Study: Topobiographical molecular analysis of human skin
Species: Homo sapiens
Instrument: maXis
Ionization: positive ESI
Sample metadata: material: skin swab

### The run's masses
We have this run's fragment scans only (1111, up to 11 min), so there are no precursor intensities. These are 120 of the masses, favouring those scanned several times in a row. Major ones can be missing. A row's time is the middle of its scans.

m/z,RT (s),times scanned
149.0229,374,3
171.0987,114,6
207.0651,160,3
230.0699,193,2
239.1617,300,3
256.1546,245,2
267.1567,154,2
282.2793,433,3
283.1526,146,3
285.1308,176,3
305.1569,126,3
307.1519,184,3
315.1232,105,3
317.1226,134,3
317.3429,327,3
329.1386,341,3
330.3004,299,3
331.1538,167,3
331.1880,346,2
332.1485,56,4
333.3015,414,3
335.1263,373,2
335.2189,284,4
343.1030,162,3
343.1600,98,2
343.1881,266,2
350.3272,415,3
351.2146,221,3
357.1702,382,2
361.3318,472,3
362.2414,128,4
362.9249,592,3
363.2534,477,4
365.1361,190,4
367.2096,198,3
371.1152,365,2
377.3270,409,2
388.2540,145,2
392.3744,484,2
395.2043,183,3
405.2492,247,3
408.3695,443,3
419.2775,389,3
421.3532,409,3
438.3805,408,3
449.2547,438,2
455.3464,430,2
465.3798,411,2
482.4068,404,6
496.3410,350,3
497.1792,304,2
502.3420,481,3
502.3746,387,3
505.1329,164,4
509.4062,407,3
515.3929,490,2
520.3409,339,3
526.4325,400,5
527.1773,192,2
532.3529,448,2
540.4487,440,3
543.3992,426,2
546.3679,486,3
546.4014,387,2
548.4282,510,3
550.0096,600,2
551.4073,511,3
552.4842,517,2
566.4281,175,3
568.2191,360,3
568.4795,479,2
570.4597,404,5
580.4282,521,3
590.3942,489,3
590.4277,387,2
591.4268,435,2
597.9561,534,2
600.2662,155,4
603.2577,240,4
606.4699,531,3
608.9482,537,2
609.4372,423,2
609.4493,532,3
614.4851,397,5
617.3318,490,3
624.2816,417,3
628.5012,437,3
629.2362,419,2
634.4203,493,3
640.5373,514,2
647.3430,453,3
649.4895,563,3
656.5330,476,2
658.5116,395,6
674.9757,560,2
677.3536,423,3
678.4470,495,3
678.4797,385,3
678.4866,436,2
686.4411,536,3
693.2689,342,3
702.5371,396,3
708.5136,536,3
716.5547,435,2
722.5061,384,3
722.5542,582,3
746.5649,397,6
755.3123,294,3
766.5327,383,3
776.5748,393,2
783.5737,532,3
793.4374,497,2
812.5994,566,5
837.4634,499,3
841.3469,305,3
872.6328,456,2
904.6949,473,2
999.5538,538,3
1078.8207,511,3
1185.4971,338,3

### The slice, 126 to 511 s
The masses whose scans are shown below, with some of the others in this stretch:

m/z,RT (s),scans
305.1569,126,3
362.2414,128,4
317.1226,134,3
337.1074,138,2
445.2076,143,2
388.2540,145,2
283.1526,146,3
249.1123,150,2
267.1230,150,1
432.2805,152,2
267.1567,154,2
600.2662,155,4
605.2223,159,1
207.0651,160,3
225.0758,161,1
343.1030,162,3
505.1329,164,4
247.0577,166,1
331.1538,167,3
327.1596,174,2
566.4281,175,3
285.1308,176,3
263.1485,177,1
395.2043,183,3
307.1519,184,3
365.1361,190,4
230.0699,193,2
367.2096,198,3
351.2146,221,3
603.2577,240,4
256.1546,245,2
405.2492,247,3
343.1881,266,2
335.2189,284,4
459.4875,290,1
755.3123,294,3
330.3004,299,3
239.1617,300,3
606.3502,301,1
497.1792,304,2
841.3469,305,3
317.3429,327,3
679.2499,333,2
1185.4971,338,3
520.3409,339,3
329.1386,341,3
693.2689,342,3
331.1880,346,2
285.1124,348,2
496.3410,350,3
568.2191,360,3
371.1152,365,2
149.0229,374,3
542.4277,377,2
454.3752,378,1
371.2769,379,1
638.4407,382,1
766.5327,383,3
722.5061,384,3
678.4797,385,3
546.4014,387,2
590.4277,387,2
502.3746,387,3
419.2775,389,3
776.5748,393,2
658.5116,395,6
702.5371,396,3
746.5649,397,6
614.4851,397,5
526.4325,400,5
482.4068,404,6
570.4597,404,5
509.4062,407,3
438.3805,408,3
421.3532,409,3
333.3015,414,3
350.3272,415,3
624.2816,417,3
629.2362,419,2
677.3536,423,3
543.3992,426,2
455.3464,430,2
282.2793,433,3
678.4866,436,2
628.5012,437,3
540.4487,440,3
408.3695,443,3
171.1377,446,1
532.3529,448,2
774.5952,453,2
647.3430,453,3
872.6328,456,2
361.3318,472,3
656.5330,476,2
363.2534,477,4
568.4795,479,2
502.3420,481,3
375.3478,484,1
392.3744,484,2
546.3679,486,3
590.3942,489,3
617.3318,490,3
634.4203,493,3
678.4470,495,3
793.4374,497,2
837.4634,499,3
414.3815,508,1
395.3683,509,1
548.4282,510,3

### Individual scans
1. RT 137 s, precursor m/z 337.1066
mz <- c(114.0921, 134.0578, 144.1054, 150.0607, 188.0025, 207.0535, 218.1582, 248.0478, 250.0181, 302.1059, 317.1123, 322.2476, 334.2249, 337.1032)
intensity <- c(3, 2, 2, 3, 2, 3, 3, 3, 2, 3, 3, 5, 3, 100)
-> Best ion formula, uncertain: C18H18NaO5+. This ion alone may not settle the call.

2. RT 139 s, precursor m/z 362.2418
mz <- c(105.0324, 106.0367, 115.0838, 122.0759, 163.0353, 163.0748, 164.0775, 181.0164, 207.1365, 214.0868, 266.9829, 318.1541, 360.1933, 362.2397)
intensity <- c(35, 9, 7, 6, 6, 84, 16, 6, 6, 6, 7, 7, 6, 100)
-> Best ion formula, uncertain: C14H36NO9+. This ion alone may not settle the call.
Peaks:
- 362.2397: C14H36NO9+ precursor
- 163.0748: C10H11O2+
- 105.0324: C7H5O+

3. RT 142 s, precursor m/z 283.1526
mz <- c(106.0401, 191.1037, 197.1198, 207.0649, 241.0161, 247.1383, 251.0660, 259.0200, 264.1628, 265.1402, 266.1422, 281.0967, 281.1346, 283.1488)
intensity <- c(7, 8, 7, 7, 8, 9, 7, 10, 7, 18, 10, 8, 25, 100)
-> Best ion formula, uncertain: C15H23O5+. This scan alone may not settle the call.

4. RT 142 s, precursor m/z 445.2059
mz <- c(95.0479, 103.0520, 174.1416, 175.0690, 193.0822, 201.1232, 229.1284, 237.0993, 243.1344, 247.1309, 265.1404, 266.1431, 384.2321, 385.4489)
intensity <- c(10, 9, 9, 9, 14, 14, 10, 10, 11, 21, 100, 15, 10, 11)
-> [M+H]+ of C21H32O10; a weak lead is dihydrophaseic acid 4-O-glucoside, CC(C=CC1(O)C2(C)COC1(C)CC(OC1OC(CO)C(O)C(O)C1O)C2)=CC(=O)O or something close to it. This scan alone may not settle the call.
Peaks:
- 265.1404: C15H21O4+ (C6H12O6 lost)
- 247.1309: C15H19O3+ (C6H14O7 lost)
- 243.1344: C16H19O2+
- 103.0520: C8H7+
- 95.0479: C6H7O+

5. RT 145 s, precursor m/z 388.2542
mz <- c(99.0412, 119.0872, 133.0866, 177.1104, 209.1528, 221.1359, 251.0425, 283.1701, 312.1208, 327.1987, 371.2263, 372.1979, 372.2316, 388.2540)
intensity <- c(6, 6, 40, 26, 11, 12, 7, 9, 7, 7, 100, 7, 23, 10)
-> [M+NH4]+ of C16H34O9, probably Octaethylene glycol, OCCOCCOCCOCCOCCOCCOCCOCCO. This scan alone may not settle the call.
Peaks:
- 388.2540: C16H38NO9+ precursor
- 371.2263: C16H35O9+ (NH3 lost)
- 327.1987: C14H31O8+ (piece *OCCOCCOCCOCCOCCOCCOCCO)
- 209.1528: C13H21O2+
- 177.1104: C8H17O4+ (piece *CCOCCOCCOCCO)
- 133.0866: C6H13O3+ (piece *CCOCCOCCO)
Ranked candidates for C16H34O9 [M+NH4]+:
- Octaethylene glycol, OCCOCCOCCOCCOCCOCCOCCOCCO: 77%
- not listed: 23%

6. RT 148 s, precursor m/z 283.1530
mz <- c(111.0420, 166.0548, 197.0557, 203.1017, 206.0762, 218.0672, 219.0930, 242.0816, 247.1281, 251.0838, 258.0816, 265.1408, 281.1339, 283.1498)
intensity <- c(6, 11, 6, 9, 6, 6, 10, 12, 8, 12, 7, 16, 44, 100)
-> Best ion formula, uncertain: C15H23O5+. This scan alone may not settle the call.

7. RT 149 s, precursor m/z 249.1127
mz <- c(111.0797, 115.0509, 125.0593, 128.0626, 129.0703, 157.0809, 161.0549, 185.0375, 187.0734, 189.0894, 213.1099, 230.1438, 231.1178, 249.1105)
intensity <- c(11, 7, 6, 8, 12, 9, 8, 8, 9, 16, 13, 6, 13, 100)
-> Best ion formula, uncertain: C14H17O4+. Possibly formed in the source.

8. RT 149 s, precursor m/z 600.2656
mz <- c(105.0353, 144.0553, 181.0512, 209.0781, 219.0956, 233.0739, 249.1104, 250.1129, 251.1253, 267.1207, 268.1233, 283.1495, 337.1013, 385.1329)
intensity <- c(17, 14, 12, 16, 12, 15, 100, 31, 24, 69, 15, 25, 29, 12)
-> Best ion formula, uncertain: C28H42NO13+.
Peaks:
- 385.1329: C14H25O12+
- 267.1207: C14H19O5+
- 251.1253: C14H19O4+
- 249.1104: C14H17O4+
- 209.0781: C11H13O4+

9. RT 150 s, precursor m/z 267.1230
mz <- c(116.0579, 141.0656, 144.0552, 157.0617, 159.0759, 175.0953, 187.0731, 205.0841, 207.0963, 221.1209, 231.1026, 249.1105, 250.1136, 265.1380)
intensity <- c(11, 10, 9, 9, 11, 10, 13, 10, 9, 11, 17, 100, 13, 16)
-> The ion is C14H19O5+. Possibly formed in the source.
Peaks:
- 249.1105: C14H17O4+ (H2O lost)
- 231.1026: C14H15O3+ (2 H2O lost)
- 205.0841: C12H13O3+ (C2H6O2 lost)
- 187.0731: C12H11O2+
- 175.0953: C8H15O4+ (C6H4O lost)

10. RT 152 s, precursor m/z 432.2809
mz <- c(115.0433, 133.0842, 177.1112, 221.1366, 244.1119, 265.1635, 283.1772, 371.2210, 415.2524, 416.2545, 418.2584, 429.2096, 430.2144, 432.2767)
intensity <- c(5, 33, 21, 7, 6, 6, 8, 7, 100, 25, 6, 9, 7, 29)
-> Tentatively Nonaethylene glycol, OCCOCCOCCOCCOCCOCCOCCOCCOCCO (C18H38O10, [M+NH4]+). This scan alone may not settle the call.
Peaks:
- 432.2767: C18H42NO10+ precursor
- 415.2524: C18H39O10+ (NH3 lost)
- 371.2210: C16H35O9+ (C2H7NO lost)
- 221.1366: C10H21O5+
- 177.1112: C8H17O4+
- 133.0842: C6H13O3+
Ranked candidates for C18H38O10 [M+NH4]+:
- Nonaethylene glycol, OCCOCCOCCOCCOCCOCCOCCOCCOCCO: 56%
- not listed: 44%

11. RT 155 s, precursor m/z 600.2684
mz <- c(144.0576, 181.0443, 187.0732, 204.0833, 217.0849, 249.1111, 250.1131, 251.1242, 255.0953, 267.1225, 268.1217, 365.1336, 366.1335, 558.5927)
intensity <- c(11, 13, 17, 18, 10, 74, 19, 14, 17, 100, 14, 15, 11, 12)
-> Likely formula C28H38O13 ([M+NH4]+, ion C28H42NO13+).
Peaks:
- 366.1335: C14H24NO10+
- 267.1225: C14H19O5+
- 251.1242: C14H19O4+
- 249.1111: C14H17O4+
- 217.0849: C13H13O3+
- 204.0833: C8H14NO5+
- 187.0732: C12H11O2+
Ranked candidates for C28H38O13 [M+NH4]+:
- Lyoniresinol 9-glucoside, COc1cc(C2c3c(cc(OC)c(O)c3OC)CC(COC3OC(CO)C(O)C(O)C3O)C2CO)cc(OC)c1O: 14%
- Lyoniresinol 9'-glucoside, COc1cc(C2c3c(cc(OC)c(O)c3OC)CC(CO)C2COC2OC(CO)C(O)C(O)C2O)cc(OC)c1O: 9%
- COc1cc(C2c3c(cc(OC)c(OC)c3O)CC(COC3OC(CO)C(O)C(O)C3O)C2CO)cc(O)c1OC: 9%
- COc1cc(C2c3c(cc(OC)c(OC4OC(CO)C(O)C(O)C4O)c3OC)CC(CO)C2CO)cc(OC)c1O: 3%
- COc1cc(C2c3c(cc(OC)c(OC)c3O)CC(CO)C2COC2OC(CO)C(O)C(O)C2O)cc(OC)c1O: 3%
- not listed: 62%

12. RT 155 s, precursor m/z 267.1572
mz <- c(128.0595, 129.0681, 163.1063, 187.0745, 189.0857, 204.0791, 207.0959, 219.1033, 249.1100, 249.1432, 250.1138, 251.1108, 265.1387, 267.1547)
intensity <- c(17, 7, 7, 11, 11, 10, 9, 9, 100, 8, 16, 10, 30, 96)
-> Best ion formula, uncertain: C15H23O4+. This scan alone may not settle the call. Much of the strong signal is not assigned to this ion.

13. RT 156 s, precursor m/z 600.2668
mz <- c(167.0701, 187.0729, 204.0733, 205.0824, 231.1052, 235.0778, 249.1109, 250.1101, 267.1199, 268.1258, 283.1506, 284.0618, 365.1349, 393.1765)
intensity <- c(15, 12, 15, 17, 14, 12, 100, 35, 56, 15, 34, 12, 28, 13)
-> Likely formula C28H38O13 ([M+NH4]+, ion C28H42NO13+).
Peaks:
- 284.0618: C8H14NO10+
- 283.1506: C15H23O5+
- 267.1199: C14H19O5+
- 249.1109: C14H17O4+
- 235.0778: C9H15O7+
- 205.0824: C12H13O3+
- 187.0729: C12H11O2+
- 167.0701: C9H11O3+
Ranked candidates for C28H38O13 [M+NH4]+:
- COc1cc(C2c3c(cc(OC)c(OC)c3O)CC(COC3OC(CO)C(O)C(O)C3O)C2CO)cc(O)c1OC: 14%
- Lyoniresinol 9'-glucoside, COc1cc(C2c3c(cc(OC)c(O)c3OC)CC(CO)C2COC2OC(CO)C(O)C(O)C2O)cc(OC)c1O: 10%
- Lyoniresinol 9-glucoside, COc1cc(C2c3c(cc(OC)c(O)c3OC)CC(COC3OC(CO)C(O)C(O)C3O)C2CO)cc(OC)c1O: 5%
- 5,5'-Dimethoxylariciresinol 4-O-glucoside, COc1cc(CC2COC(c3cc(OC)c(OC4OC(CO)C(O)C(O)C4O)c(OC)c3)C2CO)cc(OC)c1O: 5%
- COc1cc(C2c3c(cc(OC)c(OC4OC(CO)C(O)C(O)C4O)c3OC)CC(CO)C2CO)cc(OC)c1O: 4%
- not listed: 62%

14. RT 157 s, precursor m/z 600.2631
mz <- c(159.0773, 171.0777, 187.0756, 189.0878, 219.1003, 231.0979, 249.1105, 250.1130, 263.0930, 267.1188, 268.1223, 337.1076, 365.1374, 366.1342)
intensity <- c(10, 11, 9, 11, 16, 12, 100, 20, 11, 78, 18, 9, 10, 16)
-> Likely formula C28H38O13 ([M+NH4]+, ion C28H42NO13+). Class: Lignan glycosides.
Peaks:
- 366.1342: C14H24NO10+
- 337.1076: C13H21O10+
- 267.1188: C14H19O5+
- 249.1105: C14H17O4+
- 231.0979: C14H15O3+
- 219.1003: C13H15O3+
- 189.0878: C12H13O2+
- 187.0756: C12H11O2+
- 171.0777: C12H11O+
Ranked candidates for C28H38O13 [M+NH4]+:
- Lyoniresinol 9-glucoside, COc1cc(C2c3c(cc(OC)c(O)c3OC)CC(COC3OC(CO)C(O)C(O)C3O)C2CO)cc(OC)c1O: 14%
- Lyoniresinol 9'-glucoside, COc1cc(C2c3c(cc(OC)c(O)c3OC)CC(CO)C2COC2OC(CO)C(O)C(O)C2O)cc(OC)c1O: 14%
- COc1cc(C2c3c(cc(OC)c(OC)c3O)CC(COC3OC(CO)C(O)C(O)C3O)C2CO)cc(O)c1OC: 9%
- COc1cc(C2c3c(cc(OC)c(OC)c3O)CC(CO)C2COC2OC(CO)C(O)C(O)C2O)cc(OC)c1O: 4%
- COc1cc(C2c3c(cc(OC)c(OC4OC(CO)C(O)C(O)C4O)c3OC)CC(CO)C2CO)cc(OC)c1O: 4%
- not listed: 55%

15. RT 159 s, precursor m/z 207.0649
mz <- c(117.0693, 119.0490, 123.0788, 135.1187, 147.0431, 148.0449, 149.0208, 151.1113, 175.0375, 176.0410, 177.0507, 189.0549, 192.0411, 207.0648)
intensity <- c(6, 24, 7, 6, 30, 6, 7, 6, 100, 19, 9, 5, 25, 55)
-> The ion is C11H11O4+.
Peaks:
- 207.0648: C11H11O4+ precursor
- 189.0549: C11H9O3+ (H2O lost)
- 175.0375: C10H7O3+ (CH4O lost)
- 149.0208: C8H5O3+ (C3H6O lost)
- 147.0431: C9H7O2+ (C2H4O2 lost)
- 123.0788: C8H11O+ (C3O3 lost)
- 119.0490: C8H7O+ (C3H4O3 lost)
- 117.0693: C9H9+ (C2H2O4 lost)

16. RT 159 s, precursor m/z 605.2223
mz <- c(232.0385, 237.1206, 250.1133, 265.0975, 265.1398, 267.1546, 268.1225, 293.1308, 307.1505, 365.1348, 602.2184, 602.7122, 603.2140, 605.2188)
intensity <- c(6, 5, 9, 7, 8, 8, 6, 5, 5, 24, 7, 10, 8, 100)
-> Elutes with scan 11, and the two masses fit one molecule, C28H38O13, as [M+NH4]+ there and [M+Na]+ here. [M+Na]+ of C28H38O13; a weak lead is Lyoniresinol 9'-glucoside, COc1cc(C2c3c(cc(OC)c(O)c3OC)CC(CO)C2COC2OC(CO)C(O)C(O)C2O)cc(OC)c1O or something close to it. This scan alone may not settle the call.
Peaks:
- 365.1348: C20H22NaO5+

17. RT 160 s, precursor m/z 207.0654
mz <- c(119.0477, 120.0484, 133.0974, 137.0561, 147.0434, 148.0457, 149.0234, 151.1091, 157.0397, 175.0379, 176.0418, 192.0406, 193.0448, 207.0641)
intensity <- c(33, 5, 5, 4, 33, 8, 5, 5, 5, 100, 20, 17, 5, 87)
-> [M+H-H2O]+ of C11H12O5, probably Sinapic acid, COc1cc(C=CC(=O)O)cc(OC)c1O. Class: Cinnamic acids and derivatives.
Peaks:
- 207.0641: C11H11O4+ precursor
- 175.0379: C10H7O3+ (CH4O lost)
- 149.0234: C8H5O3+ (C3H6O lost)
- 147.0434: C9H7O2+ coumaroyl acylium
- 119.0477: C8H7O+ (C3H4O3 lost)
Ranked candidates for C11H12O5 [M+H-H2O]+:
- Sinapic acid, COc1cc(C=CC(=O)O)cc(OC)c1O: 79%
- not listed: 21%

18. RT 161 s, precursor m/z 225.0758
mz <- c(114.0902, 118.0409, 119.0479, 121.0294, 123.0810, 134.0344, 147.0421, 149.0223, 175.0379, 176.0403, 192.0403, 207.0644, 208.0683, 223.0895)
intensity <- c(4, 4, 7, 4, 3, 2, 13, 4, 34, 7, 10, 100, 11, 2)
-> Comes out with scan 17, and the two masses fit one molecule, C11H12O5, as [M+H-H2O]+ there and [M+H]+ here. [M+H]+ of C11H12O5: Sinapic acid, COc1cc(C=CC(=O)O)cc(OC)c1O.
Peaks:
- 207.0644: C11H11O4+ (H2O lost)
- 175.0379: C10H7O3+
- 149.0223: C8H5O3+ (C3H8O2 lost)
- 147.0421: C9H7O2+ coumaroyl acylium
- 121.0294: C7H5O2+ (C4H8O3 lost)
- 119.0479: C8H7O+ (C3H6O4 lost)
Ranked candidates for C11H12O5 [M+H]+:
- Sinapic acid, COc1cc(C=CC(=O)O)cc(OC)c1O: 90%
- not listed: 10%

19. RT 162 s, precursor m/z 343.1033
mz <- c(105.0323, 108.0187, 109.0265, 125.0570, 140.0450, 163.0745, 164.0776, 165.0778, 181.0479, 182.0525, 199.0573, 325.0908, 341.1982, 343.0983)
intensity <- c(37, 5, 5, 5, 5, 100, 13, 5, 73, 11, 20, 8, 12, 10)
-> [M+H-H2O]+ of C15H20O10; a weak lead is COc1cc(C(=O)OCC2OC(O)C(O)C(O)C2O)cc(OC)c1O or something close to it.
Peaks:
- 343.0983: C15H19O9+ precursor
- 325.0908: C15H17O8+ (H2O lost)
- 199.0573: C9H11O5+ (C6H8O4 lost)
- 181.0479: C9H9O4+ (C6H10O5 lost)
- 163.0745: C10H11O2+ (C5H8O7 lost)
- 109.0265: C6H5O2+
- 105.0323: C7H5O+
Ranked candidates for C15H20O10 [M+H-H2O]+:
- COc1cc(C(=O)OCC2OC(O)C(O)C(O)C2O)cc(OC)c1O: 29%
- Benzoic acid + 1O, 2MeO, O-Hex, COc1cc(C(=O)OC2OC(CO)C(O)C(O)C2O)cc(OC)c1O: 8%
- COc1cc(C(=O)OC2C(O)OC(CO)C(O)C2O)cc(OC)c1O: 5%
- COc1cc(C(=O)OC2C(O)C(O)OC(CO)C2O)cc(OC)c1O (in silico): 4%
- not listed: 54%

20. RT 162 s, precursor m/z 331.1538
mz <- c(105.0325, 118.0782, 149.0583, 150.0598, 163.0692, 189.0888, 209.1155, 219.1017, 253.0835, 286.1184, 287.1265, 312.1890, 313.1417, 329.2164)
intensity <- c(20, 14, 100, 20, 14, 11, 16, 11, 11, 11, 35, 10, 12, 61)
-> Best ion formula, uncertain: C19H23O5+.
Peaks:
- 313.1417: C19H21O4+ (H2O lost)
- 287.1265: C17H19O4+ (C2H4O lost)
- 253.0835: C16H13O3+
- 219.1017: C13H15O3+ (C6H8O2 lost)
- 209.1155: C12H17O3+ (C7H6O2 lost)
- 189.0888: C12H13O2+ (C7H10O3 lost)
- 149.0583: C9H9O2+ (C10H14O3 lost)
- 105.0325: C7H5O+

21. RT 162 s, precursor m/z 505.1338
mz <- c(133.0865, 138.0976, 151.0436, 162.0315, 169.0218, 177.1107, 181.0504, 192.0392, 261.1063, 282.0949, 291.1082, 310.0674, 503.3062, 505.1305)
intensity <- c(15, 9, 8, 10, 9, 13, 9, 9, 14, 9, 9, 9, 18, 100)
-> Best ion formula, uncertain: C22H26NaO12+. This ion alone may not settle the call.
Peaks:
- 505.1305: C22H26NaO12+ precursor
- 291.1082: C12H19O8+
- 261.1063: C13H18NaO4+
- 181.0504: C9H9O4+
- 177.1107: C8H17O4+
- 133.0865: C6H13O3+

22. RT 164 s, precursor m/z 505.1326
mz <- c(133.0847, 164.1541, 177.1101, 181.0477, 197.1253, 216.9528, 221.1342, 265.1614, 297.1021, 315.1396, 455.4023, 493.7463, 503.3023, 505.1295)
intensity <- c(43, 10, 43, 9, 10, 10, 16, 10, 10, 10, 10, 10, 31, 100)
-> The ion is C22H26NaO12+. This ion alone may not settle the call.

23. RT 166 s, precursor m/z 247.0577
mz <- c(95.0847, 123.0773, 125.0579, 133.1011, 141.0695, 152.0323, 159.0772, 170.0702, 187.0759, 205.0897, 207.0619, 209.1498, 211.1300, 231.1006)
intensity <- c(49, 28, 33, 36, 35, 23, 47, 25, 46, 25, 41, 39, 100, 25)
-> The ion is C11H12NaO5+. This ion alone may not settle the call. Much of the strong signal is not assigned to this ion.

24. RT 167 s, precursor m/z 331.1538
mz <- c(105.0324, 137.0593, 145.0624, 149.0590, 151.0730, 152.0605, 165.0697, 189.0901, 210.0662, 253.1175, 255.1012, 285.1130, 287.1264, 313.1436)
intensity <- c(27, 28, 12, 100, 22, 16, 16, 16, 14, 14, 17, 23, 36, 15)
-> Likely formula C19H22O5 ([M+H]+, ion C19H23O5+).
Peaks:
- 313.1436: C19H21O4+ (H2O lost)
- 287.1264: C17H19O4+ (C2H4O lost)
- 285.1130: C17H17O4+ (C2H6O lost)
- 255.1012: C16H15O3+ (C3H8O2 lost)
- 189.0901: C12H13O2+ (C7H10O3 lost)
- 165.0697: C13H9+ (C6H14O5 lost)
- 151.0730: C9H11O2+ (C10H12O3 lost)
- 149.0590: C9H9O2+ (C10H14O3 lost)
- 145.0624: C10H9O+ (C9H14O4 lost)
- 137.0593: C8H9O2+ (C11H14O3 lost)
- 105.0324: C7H5O+

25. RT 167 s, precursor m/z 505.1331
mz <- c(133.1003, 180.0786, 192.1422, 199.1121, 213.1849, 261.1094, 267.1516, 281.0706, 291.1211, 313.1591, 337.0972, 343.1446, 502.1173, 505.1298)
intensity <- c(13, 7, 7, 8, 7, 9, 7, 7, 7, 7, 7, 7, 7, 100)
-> Best ion formula, uncertain: C22H26NaO12+. This ion alone may not settle the call.

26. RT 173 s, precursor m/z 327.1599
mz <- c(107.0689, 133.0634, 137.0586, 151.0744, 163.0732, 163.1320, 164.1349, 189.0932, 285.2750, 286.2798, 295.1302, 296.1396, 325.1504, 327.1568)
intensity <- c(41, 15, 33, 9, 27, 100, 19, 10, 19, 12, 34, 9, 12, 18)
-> Best ion formula, uncertain: C20H23O4+.

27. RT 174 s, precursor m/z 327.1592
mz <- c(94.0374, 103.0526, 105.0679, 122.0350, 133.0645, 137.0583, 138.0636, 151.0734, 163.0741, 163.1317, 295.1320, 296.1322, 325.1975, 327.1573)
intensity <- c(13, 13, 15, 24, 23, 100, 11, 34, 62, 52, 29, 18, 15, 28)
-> The ion is C20H23O4+.
Peaks:
- 327.1573: C20H23O4+ precursor
- 295.1320: C19H19O3+ (CH4O lost)
- 163.0741: C10H11O2+ (C10H12O2 lost)
- 151.0734: C9H11O2+ (C11H12O2 lost)
- 137.0583: C8H9O2+ (C12H14O2 lost)
- 133.0645: C9H9O+ (C11H14O3 lost)
- 105.0679: C8H9+
- 103.0526: C8H7+

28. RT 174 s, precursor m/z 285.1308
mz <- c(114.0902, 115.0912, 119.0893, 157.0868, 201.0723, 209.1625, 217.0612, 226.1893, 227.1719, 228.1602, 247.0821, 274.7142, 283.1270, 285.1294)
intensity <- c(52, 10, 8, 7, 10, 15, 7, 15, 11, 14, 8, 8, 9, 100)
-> Best ion formula, uncertain: C12H22NaO6+. This ion alone may not settle the call. Much of the strong signal is not assigned to this ion.

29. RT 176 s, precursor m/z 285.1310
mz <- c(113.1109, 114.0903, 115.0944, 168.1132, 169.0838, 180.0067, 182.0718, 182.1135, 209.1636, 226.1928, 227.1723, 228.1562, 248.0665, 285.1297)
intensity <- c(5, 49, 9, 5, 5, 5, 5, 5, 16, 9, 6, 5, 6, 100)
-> Best ion formula, uncertain: C12H22NaO6+. This ion alone may not settle the call.

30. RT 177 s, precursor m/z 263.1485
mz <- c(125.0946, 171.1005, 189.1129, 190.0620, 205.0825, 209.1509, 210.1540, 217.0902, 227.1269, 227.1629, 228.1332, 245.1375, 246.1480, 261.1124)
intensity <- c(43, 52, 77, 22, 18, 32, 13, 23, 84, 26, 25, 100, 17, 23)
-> A weak lead: MG 9:1;O2, C12H22O6, [M+H]+.
Peaks:
- 245.1375: C12H21O5+ (H2O lost)
- 227.1269: C12H19O4+ (2 H2O lost)
- 189.1129: C9H17O4+ (C3H6O2 lost)
- 171.1005: C9H15O3+ (C3H8O3 lost)
- 125.0946: C8H13O+ (C4H10O5 lost)

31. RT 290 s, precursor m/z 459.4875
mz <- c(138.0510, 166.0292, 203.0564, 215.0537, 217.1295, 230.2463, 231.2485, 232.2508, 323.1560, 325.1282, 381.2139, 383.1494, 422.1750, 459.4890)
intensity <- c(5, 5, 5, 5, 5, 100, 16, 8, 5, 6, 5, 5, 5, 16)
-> Best ion formula, uncertain: C28H63N2O2+. This scan alone may not settle the call.
Peaks:
- 459.4890: C28H63N2O2+ precursor
- 230.2463: C14H32NO+

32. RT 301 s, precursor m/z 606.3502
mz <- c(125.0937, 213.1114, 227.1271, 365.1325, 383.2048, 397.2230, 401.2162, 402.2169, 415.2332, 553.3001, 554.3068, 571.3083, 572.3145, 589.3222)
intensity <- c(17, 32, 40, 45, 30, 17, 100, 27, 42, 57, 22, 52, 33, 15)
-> The ion is C29H52NO12+. Class: Glycerolipids.
Peaks:
- 589.3222: C29H49O12+ (NH3 lost)
- 571.3083: C29H47O11+ (H2O + NH3 lost)
- 553.3001: C29H45O10+ (2 H2O + NH3 lost)
- 415.2332: C21H35O8+ (C8H17NO4 lost)
- 401.2162: C20H33O8+
- 397.2230: C21H33O7+
- 383.2048: C20H31O7+
- 227.1271: C12H19O4+
- 213.1114: C11H17O4+
- 125.0937: C8H13O+

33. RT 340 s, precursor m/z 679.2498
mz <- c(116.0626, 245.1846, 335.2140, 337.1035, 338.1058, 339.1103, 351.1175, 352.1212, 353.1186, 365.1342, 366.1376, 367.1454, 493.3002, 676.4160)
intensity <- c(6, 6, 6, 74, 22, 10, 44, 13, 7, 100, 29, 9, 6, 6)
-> Likely formula C19H20O5 ([2M+Na]+, ion C38H40NaO10+). This ion alone may not settle the call.
Peaks:
- 245.1846: C15H26NaO+

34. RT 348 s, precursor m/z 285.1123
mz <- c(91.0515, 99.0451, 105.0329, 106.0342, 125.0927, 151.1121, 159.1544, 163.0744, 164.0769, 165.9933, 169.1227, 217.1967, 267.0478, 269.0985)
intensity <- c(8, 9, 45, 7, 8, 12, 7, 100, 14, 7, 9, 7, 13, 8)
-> Likely formula C17H16O4 ([M+H]+, ion C17H17O4+). Class: Benzene and substituted derivatives.
Peaks:
- 163.0744: C10H11O2+ (C7H6O2 lost)
- 105.0329: C7H5O+ (C10H12O3 lost)
- 99.0451: C5H7O2+ (C12H10O2 lost)
Ranked candidates for C17H16O4 [M+H]+:
- CC(COC(=O)c1ccccc1)OC(=O)c1ccccc1: 47%
- 3-benzoyloxypropyl benzoate, O=C(OCCCOC(=O)c1ccccc1)c1ccccc1: 13%
- not listed: 40%

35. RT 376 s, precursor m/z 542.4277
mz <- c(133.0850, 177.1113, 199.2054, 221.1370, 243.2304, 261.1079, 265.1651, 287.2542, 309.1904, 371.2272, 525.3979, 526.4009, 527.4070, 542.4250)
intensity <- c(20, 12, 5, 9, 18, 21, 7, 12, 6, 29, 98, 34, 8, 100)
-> Likely formula C27H56O9 ([M+NH4]+, ion C27H60NO9+). Class: Organooxygen compounds.
Peaks:
- 542.4250: C27H60NO9+ precursor
- 525.3979: C27H57O9+ (NH3 lost)
- 371.2272: C16H35O9+ (C11H25N lost)
- 287.2542: C17H35O3+
- 265.1651: C12H25O6+
- 243.2304: C15H31O2+
- 221.1370: C10H21O5+
- 199.2054: C13H27O+
- 177.1113: C8H17O4+
- 133.0850: C6H13O3+
Ranked candidates for C27H56O9 [M+NH4]+:
- CCCCCCCCCCCOCCOCCOCCOCCOCCOCCOCCOCCO: 44%
- CC(C)CCCCCCCCOCCOCCOCCOCCOCCOCCOCCOCCO (in silico): 3%
- not listed: 53%

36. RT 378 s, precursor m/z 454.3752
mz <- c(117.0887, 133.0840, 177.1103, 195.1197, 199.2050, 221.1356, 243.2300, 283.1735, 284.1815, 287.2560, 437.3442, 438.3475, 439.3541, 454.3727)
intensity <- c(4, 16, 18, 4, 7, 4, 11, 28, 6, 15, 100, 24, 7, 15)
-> Likely formula C23H48O7 ([M+NH4]+, ion C23H52NO7+). Class: Organooxygen compounds.
Peaks:
- 454.3727: C23H52NO7+ precursor
- 437.3442: C23H49O7+ (NH3 lost)
- 283.1735: C12H27O7+ (C11H25N lost)
- 243.2300: C15H31O2+
- 221.1356: C10H21O5+
- 199.2050: C13H27O+
- 195.1197: C8H19O5+
- 177.1103: C8H17O4+
- 133.0840: C6H13O3+
- 117.0887: C6H13O2+
Ranked candidates for C23H48O7 [M+NH4]+:
- CCCCCCCCCCCOCCOCCOCCOCCOCCOCCO: 50%
- not listed: 50%

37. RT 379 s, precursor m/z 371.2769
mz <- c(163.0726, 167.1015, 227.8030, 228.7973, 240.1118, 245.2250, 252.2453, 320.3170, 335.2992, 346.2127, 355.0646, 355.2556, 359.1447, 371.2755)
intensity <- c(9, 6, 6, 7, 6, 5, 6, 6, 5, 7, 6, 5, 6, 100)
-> Best ion formula, uncertain: C19H40NaO5+. This ion alone may not settle the call.

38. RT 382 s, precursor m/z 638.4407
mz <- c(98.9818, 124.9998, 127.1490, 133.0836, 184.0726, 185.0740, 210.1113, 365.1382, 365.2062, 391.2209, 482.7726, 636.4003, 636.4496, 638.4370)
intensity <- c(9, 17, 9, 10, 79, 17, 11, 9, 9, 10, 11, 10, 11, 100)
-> Best ion formula, uncertain: C32H65NO9P+.
Peaks:
- 638.4370: C32H65NO9P+ precursor
- 391.2209: C19H36O6P+
- 365.2062: C17H34O6P+
- 210.1113: C11H16NO3+
- 127.1490: C9H19+
- 124.9998: C2H6O4P+
- 98.9818: H4O4P+

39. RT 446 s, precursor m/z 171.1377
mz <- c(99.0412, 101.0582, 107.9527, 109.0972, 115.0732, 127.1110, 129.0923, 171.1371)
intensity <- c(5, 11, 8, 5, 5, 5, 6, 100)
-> Likely formula C10H18O2 ([M+H]+, ion C10H19O2+).

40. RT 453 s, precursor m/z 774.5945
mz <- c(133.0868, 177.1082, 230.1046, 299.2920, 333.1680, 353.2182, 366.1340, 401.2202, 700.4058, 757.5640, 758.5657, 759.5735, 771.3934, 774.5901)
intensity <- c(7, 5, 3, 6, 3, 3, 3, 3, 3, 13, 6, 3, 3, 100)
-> Best ion formula, uncertain: C39H84NO13+.
Peaks:
- 774.5901: C39H84NO13+ precursor
- 757.5640: C39H81O13+ (NH3 lost)
- 333.1680: C19H25O5+
- 299.2920: C19H39O2+
- 133.0868: C6H13O3+

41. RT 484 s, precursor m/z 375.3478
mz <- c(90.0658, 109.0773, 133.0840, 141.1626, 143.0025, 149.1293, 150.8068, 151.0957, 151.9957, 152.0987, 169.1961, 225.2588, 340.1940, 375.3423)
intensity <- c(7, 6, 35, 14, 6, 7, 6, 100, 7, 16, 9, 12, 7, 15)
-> Likely formula C22H46O4 ([M+H]+, ion C22H47O4+). Class: Organooxygen compounds.
Peaks:
- 375.3423: C22H47O4+ precursor
- 225.2588: C16H33+ (C6H14O4 lost)
- 169.1961: C12H25+
- 151.0957: C6H15O4+
- 141.1626: C10H21+
Ranked candidates for C22H46O4 [M+H]+:
- 2-[2-(2-hexadecoxyethoxy)ethoxy]ethanol, CCCCCCCCCCCCCCCCOCCOCCOCCO: 52%
- 2-[2-[2-(2-hexyldecoxy)ethoxy]ethoxy]ethanol, CCCCCCCCC(CCCCCC)COCCOCCOCCO: 5%
- not listed: 43%

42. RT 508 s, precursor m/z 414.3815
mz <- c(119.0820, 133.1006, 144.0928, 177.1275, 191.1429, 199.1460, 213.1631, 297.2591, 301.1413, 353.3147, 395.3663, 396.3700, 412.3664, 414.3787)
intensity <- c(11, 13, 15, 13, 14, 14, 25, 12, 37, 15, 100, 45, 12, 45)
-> Best ion formula, uncertain: C29H49O+. The selected precursor is its M+1 isotope peak.

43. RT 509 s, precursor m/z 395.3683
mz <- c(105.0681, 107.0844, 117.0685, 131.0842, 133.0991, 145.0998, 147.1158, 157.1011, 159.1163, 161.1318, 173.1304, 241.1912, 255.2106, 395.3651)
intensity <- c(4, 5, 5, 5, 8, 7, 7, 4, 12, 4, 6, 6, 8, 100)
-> The ion is C29H47+. Class: Steroids and steroid derivatives.
Peaks:
- 395.3651: C29H47+ precursor
- 255.2106: C19H27+ (C10H20 lost)
- 241.1912: C18H25+ (C11H22 lost)
- 173.1304: C13H17+
- 161.1318: C12H17+
- 159.1163: C12H15+
- 157.1011: C12H13+
- 147.1158: C11H15+
- 145.0998: C11H13+
- 133.0991: C10H13+
- 131.0842: C10H11+
- 117.0685: C9H9+
- 107.0844: C8H11+
- 105.0681: C8H9+

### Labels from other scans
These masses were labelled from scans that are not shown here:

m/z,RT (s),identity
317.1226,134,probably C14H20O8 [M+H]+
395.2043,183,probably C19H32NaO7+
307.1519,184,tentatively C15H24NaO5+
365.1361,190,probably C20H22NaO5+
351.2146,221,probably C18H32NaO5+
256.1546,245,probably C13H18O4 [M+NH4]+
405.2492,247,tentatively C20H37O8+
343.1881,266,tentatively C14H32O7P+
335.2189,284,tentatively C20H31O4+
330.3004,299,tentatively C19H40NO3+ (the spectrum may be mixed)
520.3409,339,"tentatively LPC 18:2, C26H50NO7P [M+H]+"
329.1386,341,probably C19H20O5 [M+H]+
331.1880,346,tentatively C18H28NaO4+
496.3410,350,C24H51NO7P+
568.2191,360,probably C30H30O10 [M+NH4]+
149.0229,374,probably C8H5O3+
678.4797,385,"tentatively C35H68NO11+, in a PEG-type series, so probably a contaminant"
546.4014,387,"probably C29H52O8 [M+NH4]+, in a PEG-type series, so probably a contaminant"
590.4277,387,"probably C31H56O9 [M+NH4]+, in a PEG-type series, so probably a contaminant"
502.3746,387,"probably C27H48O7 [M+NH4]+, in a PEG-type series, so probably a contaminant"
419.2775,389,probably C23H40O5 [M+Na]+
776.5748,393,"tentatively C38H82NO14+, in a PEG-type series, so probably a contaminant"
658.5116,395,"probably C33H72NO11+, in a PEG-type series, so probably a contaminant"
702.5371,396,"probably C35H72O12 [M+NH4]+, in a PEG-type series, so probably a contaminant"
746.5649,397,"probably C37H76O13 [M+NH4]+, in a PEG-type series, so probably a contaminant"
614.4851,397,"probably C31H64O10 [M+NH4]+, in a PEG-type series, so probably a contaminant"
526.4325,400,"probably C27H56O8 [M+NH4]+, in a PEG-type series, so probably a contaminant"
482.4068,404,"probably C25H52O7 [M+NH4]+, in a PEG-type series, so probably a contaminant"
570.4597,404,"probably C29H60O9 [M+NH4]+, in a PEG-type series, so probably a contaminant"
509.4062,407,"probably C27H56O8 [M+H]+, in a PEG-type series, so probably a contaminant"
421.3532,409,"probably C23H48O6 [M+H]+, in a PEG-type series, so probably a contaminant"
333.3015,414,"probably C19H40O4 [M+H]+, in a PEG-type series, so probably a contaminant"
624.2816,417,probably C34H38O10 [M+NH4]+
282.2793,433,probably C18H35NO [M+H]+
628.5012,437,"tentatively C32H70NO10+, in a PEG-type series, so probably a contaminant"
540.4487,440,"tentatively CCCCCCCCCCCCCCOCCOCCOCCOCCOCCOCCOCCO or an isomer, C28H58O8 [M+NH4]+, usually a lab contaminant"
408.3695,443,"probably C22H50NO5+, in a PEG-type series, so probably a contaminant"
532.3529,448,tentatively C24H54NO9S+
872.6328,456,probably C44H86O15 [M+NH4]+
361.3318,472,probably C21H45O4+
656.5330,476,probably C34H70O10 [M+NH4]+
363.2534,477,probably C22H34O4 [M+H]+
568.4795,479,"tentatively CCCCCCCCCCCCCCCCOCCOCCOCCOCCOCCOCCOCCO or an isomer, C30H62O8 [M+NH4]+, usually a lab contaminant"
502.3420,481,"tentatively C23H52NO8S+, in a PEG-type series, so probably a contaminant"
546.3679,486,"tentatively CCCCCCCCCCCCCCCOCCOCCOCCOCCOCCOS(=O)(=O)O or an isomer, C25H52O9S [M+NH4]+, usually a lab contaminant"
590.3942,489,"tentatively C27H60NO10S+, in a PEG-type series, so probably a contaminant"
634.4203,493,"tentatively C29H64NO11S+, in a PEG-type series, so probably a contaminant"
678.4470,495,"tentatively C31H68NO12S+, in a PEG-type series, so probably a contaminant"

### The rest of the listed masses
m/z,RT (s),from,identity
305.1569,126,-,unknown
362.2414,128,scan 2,tentatively C14H36NO9+
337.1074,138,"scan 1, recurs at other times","tentatively C18H18NaO5+ (perhaps background, or a peak's tail)"
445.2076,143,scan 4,"tentatively dihydrophaseic acid 4-O-glucoside or an isomer, C21H32O10 [M+H]+"
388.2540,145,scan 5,"likely Octaethylene glycol, C16H34O9 [M+NH4]+, usually a lab contaminant"
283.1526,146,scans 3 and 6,tentatively C15H23O5+
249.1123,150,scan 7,tentatively C14H17O4+
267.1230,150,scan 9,C14H19O5+
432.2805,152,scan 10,"tentatively Nonaethylene glycol, C18H38O10 [M+NH4]+, usually a lab contaminant"
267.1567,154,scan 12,tentatively C15H23O4+ (the spectrum may be mixed)
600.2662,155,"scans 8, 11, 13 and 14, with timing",probably [M+NH4]+ of the molecule that gives 605.2223 (tentatively Lyoniresinol 9'-glucoside or an isomer)
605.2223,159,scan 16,"tentatively Lyoniresinol 9'-glucoside or an isomer, C28H38O13 [M+Na]+"
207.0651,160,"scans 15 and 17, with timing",probably [M+H-H2O]+ of the molecule that gives 225.0758 (Sinapic acid)
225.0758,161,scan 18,"Sinapic acid, C11H12O5 [M+H]+"
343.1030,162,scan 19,"tentatively COc1cc(C(=O)OCC2OC(O)C(O)C(O)C2O)cc(OC)c1O or an isomer, C15H20O10 [M+H-H2O]+"
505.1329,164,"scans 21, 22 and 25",tentatively C22H26NaO12+
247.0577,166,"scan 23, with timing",probably [M+Na]+ of the molecule that gives 225.0758 (Sinapic acid)
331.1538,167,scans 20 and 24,probably C19H22O5 [M+H]+
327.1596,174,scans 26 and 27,tentatively C20H23O4+
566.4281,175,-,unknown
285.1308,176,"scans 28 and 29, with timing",probably [M+Na]+ of the molecule that gives 263.1485 (tentatively MG 9:1;O2)
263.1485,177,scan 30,"tentatively MG 9:1;O2, C12H22O6 [M+H]+"
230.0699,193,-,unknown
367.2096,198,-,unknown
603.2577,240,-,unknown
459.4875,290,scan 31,tentatively C28H63N2O2+
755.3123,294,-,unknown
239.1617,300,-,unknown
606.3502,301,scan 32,C29H52NO12+
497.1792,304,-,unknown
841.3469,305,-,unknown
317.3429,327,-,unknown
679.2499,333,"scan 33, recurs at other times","probably C19H20O5 [2M+Na]+ (perhaps background, or a peak's tail)"
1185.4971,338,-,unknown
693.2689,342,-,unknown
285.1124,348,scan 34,probably C17H16O4 [M+H]+
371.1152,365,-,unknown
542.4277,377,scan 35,"probably C27H56O9 [M+NH4]+, in a PEG-type series, so probably a contaminant"
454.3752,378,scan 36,"probably C23H48O7 [M+NH4]+, in a PEG-type series, so probably a contaminant"
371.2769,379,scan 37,tentatively C19H40NaO5+
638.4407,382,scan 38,tentatively C32H65NO9P+
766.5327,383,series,"likely an ethoxylated polymer, one of a series 44.026 Da apart in neutral mass"
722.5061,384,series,"likely an ethoxylated polymer, one of a series 44.026 Da apart in neutral mass"
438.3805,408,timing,"probably [M+NH4]+ of the molecule that gives 421.3532 (C23H48O6), in a PEG-type series, so probably a contaminant"
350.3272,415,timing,"probably [M+NH4]+ of the molecule that gives 333.3015 (C19H40O4), in a PEG-type series, so probably a contaminant"
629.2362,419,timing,probably [M+Na]+ of the molecule that gives 624.2816 (C34H38O10)
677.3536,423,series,"likely an ethoxylated polymer, one of a series 44.026 Da apart in neutral mass"
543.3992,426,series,"likely an ethoxylated polymer, one of a series 44.026 Da apart in neutral mass"
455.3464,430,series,"likely an ethoxylated polymer, one of a series 44.026 Da apart in neutral mass"
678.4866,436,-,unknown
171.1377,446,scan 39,probably C10H18O2 [M+H]+
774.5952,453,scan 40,tentatively C39H84NO13+
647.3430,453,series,"likely an ethoxylated polymer, one of a series 44.026 Da apart in neutral mass"
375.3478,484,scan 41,probably C22H46O4 [M+H]+
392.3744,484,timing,probably [M+NH4]+ of the molecule that gives 375.3478 (C22H46O4)
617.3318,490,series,"likely an ethoxylated polymer, one of a series 44.026 Da apart in neutral mass"
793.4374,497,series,"likely an ethoxylated polymer, one of a series 44.026 Da apart in neutral mass"
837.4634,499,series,"likely an ethoxylated polymer, one of a series 44.026 Da apart in neutral mass"
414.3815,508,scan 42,perhaps an isotope peak of C29H49O+
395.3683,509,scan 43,C29H47+
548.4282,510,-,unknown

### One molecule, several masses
- At 159 s, 2 masses probably come from one molecule, tentatively Lyoniresinol 9'-glucoside or an isomer (C28H38O13): 605.2223 [M+Na]+ and 600.2662 [M+NH4]+.
- At 161 s, 3 masses probably come from one molecule, Sinapic acid (C11H12O5): 225.0758 [M+H]+, 247.0577 [M+Na]+ and 207.0651 [M+H-H2O]+.
- At 177 s, 2 masses probably come from one molecule, tentatively MG 9:1;O2 (C12H22O6): 263.1485 [M+H]+ and 285.1308 [M+Na]+.
- At 409 s, 2 masses probably come from one molecule, C23H48O6, in a PEG-type series, so probably a contaminant: 421.3532 [M+H]+ and 438.3805 [M+NH4]+.
- At 414 s, 2 masses probably come from one molecule, C19H40O4, in a PEG-type series, so probably a contaminant: 333.3015 [M+H]+ and 350.3272 [M+NH4]+.
- At 417 s, 2 masses probably come from one molecule, C34H38O10: 624.2816 [M+NH4]+ and 629.2362 [M+Na]+.
- At 484 s, 2 masses probably come from one molecule, C22H46O4: 375.3478 [M+H]+ and 392.3744 [M+NH4]+.